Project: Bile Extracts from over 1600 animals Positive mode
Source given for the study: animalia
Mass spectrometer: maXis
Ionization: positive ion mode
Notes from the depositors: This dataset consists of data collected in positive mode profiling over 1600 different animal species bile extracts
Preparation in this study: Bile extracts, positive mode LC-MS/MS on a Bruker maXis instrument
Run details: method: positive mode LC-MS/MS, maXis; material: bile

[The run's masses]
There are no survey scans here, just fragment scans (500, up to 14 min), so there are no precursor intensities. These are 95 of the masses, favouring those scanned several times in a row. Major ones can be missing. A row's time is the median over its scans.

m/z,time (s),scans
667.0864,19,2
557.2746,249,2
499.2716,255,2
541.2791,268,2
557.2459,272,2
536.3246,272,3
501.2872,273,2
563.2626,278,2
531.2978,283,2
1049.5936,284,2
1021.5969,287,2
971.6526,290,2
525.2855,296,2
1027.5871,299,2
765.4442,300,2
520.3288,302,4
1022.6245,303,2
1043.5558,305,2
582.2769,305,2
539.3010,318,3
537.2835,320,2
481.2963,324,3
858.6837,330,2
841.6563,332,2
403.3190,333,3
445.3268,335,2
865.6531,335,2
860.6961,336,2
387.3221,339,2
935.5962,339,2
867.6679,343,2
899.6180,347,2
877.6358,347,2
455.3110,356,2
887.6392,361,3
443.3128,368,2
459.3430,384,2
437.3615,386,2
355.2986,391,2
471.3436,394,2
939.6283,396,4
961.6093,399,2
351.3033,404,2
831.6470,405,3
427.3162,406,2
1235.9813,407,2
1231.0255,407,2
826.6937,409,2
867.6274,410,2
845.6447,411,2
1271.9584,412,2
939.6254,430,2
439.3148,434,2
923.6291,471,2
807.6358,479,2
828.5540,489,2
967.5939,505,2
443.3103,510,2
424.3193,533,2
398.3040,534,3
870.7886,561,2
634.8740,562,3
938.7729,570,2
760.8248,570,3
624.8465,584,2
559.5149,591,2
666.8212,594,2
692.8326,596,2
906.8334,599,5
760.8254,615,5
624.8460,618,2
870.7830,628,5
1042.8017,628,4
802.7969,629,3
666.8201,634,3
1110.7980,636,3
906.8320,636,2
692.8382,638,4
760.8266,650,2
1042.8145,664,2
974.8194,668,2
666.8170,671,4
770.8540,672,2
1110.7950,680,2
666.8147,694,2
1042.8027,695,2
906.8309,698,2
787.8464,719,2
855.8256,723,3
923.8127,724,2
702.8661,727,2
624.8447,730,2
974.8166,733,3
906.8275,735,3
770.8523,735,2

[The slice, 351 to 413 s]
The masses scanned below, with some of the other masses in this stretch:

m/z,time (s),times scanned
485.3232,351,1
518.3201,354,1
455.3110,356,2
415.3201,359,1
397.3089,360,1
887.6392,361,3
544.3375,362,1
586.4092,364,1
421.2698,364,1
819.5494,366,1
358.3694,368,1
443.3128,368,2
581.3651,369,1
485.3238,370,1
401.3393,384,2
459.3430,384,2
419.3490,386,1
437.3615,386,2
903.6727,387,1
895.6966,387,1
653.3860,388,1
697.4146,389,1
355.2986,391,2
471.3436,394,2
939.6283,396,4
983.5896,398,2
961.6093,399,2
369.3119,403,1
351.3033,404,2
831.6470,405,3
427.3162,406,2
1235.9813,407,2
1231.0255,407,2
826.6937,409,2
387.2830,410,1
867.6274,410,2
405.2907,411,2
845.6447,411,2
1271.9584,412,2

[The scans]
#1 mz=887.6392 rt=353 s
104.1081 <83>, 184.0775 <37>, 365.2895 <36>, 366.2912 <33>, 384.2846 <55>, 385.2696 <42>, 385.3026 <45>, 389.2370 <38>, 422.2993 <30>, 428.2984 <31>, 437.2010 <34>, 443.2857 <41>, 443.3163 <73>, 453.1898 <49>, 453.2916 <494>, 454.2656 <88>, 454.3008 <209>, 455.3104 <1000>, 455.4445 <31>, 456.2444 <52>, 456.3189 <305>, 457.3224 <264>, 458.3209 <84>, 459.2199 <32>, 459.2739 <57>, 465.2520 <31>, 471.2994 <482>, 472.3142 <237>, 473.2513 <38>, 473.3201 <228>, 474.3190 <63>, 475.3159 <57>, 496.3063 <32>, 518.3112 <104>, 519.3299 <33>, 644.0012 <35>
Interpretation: Best ion formula, uncertain: C54H88NaO8+. A better scan would help confirm this. (p = 0.85)

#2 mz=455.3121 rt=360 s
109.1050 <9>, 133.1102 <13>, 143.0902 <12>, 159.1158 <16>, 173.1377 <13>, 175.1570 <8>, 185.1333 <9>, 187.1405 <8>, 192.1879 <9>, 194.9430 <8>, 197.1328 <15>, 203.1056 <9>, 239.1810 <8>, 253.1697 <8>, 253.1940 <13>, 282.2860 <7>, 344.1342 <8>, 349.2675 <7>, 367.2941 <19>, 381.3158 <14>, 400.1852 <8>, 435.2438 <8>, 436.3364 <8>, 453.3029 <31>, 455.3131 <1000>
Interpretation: Best ion formula, uncertain: C29H43O4+. A better scan would help confirm this.

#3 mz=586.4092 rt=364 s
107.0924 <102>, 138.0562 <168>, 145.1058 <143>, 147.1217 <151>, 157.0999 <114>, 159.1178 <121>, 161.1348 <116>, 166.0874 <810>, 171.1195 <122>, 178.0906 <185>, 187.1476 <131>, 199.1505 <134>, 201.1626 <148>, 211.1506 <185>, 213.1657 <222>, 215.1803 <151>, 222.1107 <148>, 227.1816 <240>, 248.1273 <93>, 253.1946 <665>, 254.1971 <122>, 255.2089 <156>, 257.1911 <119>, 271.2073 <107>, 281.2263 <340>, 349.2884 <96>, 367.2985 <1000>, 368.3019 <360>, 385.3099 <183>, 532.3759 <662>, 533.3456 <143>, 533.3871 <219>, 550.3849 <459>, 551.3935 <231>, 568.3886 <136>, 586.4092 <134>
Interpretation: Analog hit: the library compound | CC(CCC(O)CCO)C1CCC2C3C(O)CC4CC(O)CCC4(C)C3CC(O)C12C | [M+H]+ | delta +147.0684 | +C9H9NO. That gives C35H55NO6 ([M+H]+). The formula is firmer than the structure.
Assigned peaks:
  m/z 157.0999 C12H13+
  m/z 159.1178 C12H15+
  m/z 187.1476 C14H19+
  m/z 201.1626 C15H21+
  m/z 215.1803 C16H23+
  m/z 253.1946 C19H25+
  m/z 255.2089 C19H27+
  m/z 257.1911 C18H25O+
  m/z 271.2073 C19H27O+
  m/z 281.2263 C21H29+
  m/z 349.2884 C26H37+
  m/z 367.2985 C26H39O+
  m/z 385.3099 C26H41O2+
  m/z 532.3759 C35H50NO3+ (loss of 3 H2O)
  m/z 586.4092 precursor

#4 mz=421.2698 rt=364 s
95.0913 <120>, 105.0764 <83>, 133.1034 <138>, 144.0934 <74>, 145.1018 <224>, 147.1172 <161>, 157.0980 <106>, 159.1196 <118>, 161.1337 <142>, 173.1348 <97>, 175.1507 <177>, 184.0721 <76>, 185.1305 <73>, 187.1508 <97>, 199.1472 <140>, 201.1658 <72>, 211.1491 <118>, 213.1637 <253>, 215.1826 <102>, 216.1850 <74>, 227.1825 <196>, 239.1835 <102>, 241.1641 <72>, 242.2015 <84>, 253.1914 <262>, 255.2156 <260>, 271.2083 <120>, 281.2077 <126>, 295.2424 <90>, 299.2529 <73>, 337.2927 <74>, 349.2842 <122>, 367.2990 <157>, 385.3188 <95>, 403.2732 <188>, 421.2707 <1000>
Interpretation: Ion formula C21H42O6P+; adduct and structure open. Another ion of the same compound would help confirm this.

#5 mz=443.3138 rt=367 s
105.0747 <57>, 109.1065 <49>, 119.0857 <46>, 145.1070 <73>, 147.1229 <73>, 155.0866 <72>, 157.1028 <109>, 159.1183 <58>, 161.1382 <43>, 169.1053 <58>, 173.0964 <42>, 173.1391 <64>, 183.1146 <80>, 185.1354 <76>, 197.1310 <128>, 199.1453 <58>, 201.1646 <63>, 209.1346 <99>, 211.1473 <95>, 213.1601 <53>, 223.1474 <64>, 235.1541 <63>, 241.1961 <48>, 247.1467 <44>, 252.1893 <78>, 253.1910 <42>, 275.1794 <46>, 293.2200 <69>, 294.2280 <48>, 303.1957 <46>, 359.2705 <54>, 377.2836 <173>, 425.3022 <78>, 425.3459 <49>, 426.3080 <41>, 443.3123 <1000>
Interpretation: Best ion formula, uncertain: C28H43O4+.

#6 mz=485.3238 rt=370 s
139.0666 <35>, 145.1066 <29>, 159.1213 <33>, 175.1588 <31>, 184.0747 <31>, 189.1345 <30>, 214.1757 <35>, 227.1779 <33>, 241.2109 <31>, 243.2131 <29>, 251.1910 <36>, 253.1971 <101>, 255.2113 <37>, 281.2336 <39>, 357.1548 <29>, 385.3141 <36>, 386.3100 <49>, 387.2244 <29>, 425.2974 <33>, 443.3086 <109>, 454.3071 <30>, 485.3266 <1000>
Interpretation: Best ion formula, uncertain: C30H45O5+. A better scan would help confirm this.

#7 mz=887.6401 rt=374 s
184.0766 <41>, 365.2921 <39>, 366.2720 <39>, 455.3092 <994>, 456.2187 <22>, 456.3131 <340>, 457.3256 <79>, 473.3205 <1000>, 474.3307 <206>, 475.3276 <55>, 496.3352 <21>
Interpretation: Best ion formula, uncertain: C54H88NaO8+. A better scan would help confirm this. (p = 0.90).
Assigned peaks:
  m/z 455.3092 C27H44NaO4+
  m/z 457.3256 C27H46NaO4+

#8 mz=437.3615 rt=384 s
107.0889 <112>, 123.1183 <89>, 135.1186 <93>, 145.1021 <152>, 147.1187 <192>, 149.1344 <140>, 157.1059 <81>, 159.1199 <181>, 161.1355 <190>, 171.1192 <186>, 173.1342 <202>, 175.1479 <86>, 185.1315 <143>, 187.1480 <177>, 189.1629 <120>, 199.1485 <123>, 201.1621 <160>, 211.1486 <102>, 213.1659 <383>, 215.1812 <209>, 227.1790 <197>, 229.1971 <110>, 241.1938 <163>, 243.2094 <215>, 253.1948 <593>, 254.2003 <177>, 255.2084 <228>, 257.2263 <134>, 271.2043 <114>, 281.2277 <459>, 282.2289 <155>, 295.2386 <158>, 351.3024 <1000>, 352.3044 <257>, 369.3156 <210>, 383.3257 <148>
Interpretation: Best ion formula, uncertain: C27H49O4+. Another ion of the same compound would help confirm this. Some main peaks are unassigned, so the spectrum may be mixed.

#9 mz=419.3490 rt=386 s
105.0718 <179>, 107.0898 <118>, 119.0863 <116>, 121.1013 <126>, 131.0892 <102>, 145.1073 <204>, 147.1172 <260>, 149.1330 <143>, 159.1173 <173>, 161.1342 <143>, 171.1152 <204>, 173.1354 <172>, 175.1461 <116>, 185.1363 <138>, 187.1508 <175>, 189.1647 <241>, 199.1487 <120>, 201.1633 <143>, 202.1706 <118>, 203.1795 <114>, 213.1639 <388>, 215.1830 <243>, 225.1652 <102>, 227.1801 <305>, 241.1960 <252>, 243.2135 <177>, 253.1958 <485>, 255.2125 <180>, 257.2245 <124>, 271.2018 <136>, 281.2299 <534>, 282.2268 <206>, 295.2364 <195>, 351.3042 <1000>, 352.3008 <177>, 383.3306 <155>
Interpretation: Best ion formula, uncertain: C27H47O3+.

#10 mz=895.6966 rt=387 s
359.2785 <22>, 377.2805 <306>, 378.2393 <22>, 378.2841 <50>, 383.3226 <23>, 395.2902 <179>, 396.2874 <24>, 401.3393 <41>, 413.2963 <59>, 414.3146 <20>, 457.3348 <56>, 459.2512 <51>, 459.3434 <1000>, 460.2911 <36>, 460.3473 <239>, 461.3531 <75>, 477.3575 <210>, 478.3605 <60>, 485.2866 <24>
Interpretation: Best ion formula, uncertain: C54H96NaO8+. (p = 0.83).
Assigned peaks:
  m/z 457.3348 C29H45O4+

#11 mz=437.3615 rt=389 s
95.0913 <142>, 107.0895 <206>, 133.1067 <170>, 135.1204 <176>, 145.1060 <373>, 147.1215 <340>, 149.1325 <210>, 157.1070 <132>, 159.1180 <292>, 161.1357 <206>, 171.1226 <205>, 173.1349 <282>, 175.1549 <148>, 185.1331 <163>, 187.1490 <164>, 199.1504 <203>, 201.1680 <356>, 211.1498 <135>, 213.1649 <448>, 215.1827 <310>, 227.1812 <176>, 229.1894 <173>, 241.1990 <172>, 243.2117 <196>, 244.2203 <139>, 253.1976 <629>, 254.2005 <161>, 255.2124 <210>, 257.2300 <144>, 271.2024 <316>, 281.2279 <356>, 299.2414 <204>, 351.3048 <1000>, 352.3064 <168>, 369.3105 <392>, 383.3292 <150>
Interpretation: Best ion formula, uncertain: C27H49O4+. Another ion of the same compound would help confirm this. Some main peaks are unassigned, so the spectrum may be mixed.

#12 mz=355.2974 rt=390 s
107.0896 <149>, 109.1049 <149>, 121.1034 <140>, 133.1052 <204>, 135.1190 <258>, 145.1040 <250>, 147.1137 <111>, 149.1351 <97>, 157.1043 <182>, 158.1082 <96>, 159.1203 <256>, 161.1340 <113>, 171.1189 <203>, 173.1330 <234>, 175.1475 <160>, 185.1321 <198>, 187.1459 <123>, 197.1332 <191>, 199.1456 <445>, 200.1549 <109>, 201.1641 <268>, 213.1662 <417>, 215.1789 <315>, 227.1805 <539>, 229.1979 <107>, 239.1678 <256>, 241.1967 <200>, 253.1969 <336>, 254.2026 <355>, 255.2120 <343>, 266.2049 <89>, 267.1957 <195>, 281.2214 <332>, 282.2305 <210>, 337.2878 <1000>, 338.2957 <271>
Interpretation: Neutral losses: H2O to 337.2878. By mass alone: 173.1330 C13H17+. No confident formula. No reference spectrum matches.

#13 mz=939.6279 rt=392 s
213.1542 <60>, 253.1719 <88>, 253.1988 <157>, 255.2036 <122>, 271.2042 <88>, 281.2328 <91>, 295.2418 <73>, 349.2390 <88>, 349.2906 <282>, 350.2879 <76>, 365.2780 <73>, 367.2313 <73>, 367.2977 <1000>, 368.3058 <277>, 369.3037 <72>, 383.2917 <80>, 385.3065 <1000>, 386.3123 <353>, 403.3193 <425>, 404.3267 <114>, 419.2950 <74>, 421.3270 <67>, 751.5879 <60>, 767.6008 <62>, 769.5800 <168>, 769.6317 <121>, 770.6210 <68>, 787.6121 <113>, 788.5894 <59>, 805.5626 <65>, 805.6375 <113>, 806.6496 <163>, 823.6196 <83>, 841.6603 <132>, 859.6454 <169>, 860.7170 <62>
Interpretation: Best ion formula, uncertain: C54H92KO10+. Another ion of the same compound would help confirm this. (p = 0.83).
Assigned peaks:
  m/z 271.2042 C19H27O+
  m/z 349.2390 C21H33O4+
  m/z 349.2906 C26H37+
  m/z 365.2780 C21H42KO2+
  m/z 367.2313 C17H35O8+
  m/z 385.3065 C26H41O2+
  m/z 403.3193 C26H43O3+
  m/z 421.3270 C26H45O4+
  m/z 805.5626 C45H82KO9+ (loss of C9H10O)
  m/z 823.6196 C50H88KO6+ (loss of C4H4O4)
  m/z 841.6603 C52H89O8+ (loss of C2H3KO2)

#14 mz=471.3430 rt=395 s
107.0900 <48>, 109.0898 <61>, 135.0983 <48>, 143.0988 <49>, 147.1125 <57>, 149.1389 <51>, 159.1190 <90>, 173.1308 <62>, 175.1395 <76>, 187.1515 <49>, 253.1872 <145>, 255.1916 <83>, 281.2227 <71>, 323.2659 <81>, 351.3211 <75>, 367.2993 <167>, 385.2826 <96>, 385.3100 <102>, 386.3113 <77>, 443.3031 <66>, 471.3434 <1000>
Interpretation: Best ion formula, uncertain: C30H47O4+. A better scan would help confirm this.

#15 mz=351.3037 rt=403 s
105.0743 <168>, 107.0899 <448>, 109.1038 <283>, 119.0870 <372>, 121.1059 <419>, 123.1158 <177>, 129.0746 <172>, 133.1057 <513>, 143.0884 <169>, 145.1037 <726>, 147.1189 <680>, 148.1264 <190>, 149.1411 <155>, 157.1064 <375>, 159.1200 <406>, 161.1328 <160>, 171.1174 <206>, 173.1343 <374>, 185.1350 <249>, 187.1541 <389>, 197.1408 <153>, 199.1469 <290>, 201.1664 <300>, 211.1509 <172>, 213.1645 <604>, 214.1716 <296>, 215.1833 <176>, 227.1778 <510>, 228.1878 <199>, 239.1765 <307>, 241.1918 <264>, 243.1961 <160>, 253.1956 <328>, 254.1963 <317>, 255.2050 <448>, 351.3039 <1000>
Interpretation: Best ion formula, uncertain: C26H39+. A better scan would help confirm this. Some main peaks are unassigned, so the spectrum may be mixed.

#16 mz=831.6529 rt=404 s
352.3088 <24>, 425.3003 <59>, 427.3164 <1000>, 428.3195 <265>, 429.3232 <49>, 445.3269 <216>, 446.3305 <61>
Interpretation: Best ion formula, uncertain: C52H88NaO6+. (p = 0.72)

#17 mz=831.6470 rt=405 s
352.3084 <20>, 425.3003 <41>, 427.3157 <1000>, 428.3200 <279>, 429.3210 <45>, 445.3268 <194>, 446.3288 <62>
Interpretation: Best ion formula, uncertain: C52H88NaO6+. (p = 0.72).
Assigned peaks:
  m/z 427.3157 C26H44NaO3+

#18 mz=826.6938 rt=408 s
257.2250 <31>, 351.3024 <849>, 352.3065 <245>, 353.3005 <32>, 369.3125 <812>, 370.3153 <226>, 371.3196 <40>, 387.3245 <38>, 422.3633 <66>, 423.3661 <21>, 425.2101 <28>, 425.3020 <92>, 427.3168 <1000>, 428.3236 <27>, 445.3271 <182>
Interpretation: Best ion formula, uncertain: C52H92NO6+. Another ion of the same compound would help confirm this. (p = 0.70).
Assigned peaks:
  m/z 351.3024 C26H39+
  m/z 369.3125 C26H41O+
  m/z 422.3633 C26H48NO3+
  m/z 425.3020 C28H41O3+
  m/z 427.3168 C28H43O3+
  m/z 445.3271 C28H45O4+

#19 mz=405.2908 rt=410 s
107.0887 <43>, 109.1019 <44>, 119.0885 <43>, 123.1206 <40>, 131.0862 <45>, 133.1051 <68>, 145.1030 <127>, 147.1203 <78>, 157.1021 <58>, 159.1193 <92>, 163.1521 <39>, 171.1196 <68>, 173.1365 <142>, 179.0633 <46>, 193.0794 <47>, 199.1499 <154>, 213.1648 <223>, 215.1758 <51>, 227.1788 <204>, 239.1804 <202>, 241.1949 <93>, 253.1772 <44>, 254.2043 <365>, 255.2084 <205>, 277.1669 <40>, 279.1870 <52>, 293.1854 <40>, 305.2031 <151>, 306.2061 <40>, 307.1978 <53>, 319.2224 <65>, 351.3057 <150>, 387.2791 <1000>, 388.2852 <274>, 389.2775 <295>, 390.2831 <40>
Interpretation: Neutral losses: H2O to 387.2791. Ranked ion formulas (unconfirmed): C24H41N2OS+ 0.09. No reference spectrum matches.

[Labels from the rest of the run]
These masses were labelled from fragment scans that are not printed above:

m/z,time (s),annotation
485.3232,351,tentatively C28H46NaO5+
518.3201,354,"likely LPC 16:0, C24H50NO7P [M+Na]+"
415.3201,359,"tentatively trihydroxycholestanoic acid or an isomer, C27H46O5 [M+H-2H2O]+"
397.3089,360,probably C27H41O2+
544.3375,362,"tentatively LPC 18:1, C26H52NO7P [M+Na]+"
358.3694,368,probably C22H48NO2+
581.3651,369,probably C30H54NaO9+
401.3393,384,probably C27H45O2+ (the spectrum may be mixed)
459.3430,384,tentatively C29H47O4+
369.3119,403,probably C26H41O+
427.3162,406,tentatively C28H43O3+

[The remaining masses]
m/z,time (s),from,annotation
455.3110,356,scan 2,tentatively C29H43O4+
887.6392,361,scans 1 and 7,tentatively C54H88NaO8+
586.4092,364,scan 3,probably C35H55NO6 [M+H]+
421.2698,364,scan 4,probably C21H42O6P+
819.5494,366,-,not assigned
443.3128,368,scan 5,tentatively C28H43O4+
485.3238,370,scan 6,tentatively C30H45O5+
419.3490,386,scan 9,tentatively C27H47O3+
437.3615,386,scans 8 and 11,tentatively C27H49O4+ (the spectrum may be mixed)
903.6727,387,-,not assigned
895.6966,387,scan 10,tentatively C54H96NaO8+
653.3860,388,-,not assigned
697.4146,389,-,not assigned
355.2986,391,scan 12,not assigned
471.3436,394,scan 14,tentatively C30H47O4+
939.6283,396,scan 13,tentatively C54H92KO10+
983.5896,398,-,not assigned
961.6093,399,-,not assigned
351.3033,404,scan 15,tentatively C26H39+ (the spectrum may be mixed)
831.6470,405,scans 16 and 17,tentatively C52H88NaO6+
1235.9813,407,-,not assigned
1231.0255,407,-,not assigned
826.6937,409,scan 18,tentatively C52H92NO6+
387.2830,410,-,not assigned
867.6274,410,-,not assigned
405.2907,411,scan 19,not assigned
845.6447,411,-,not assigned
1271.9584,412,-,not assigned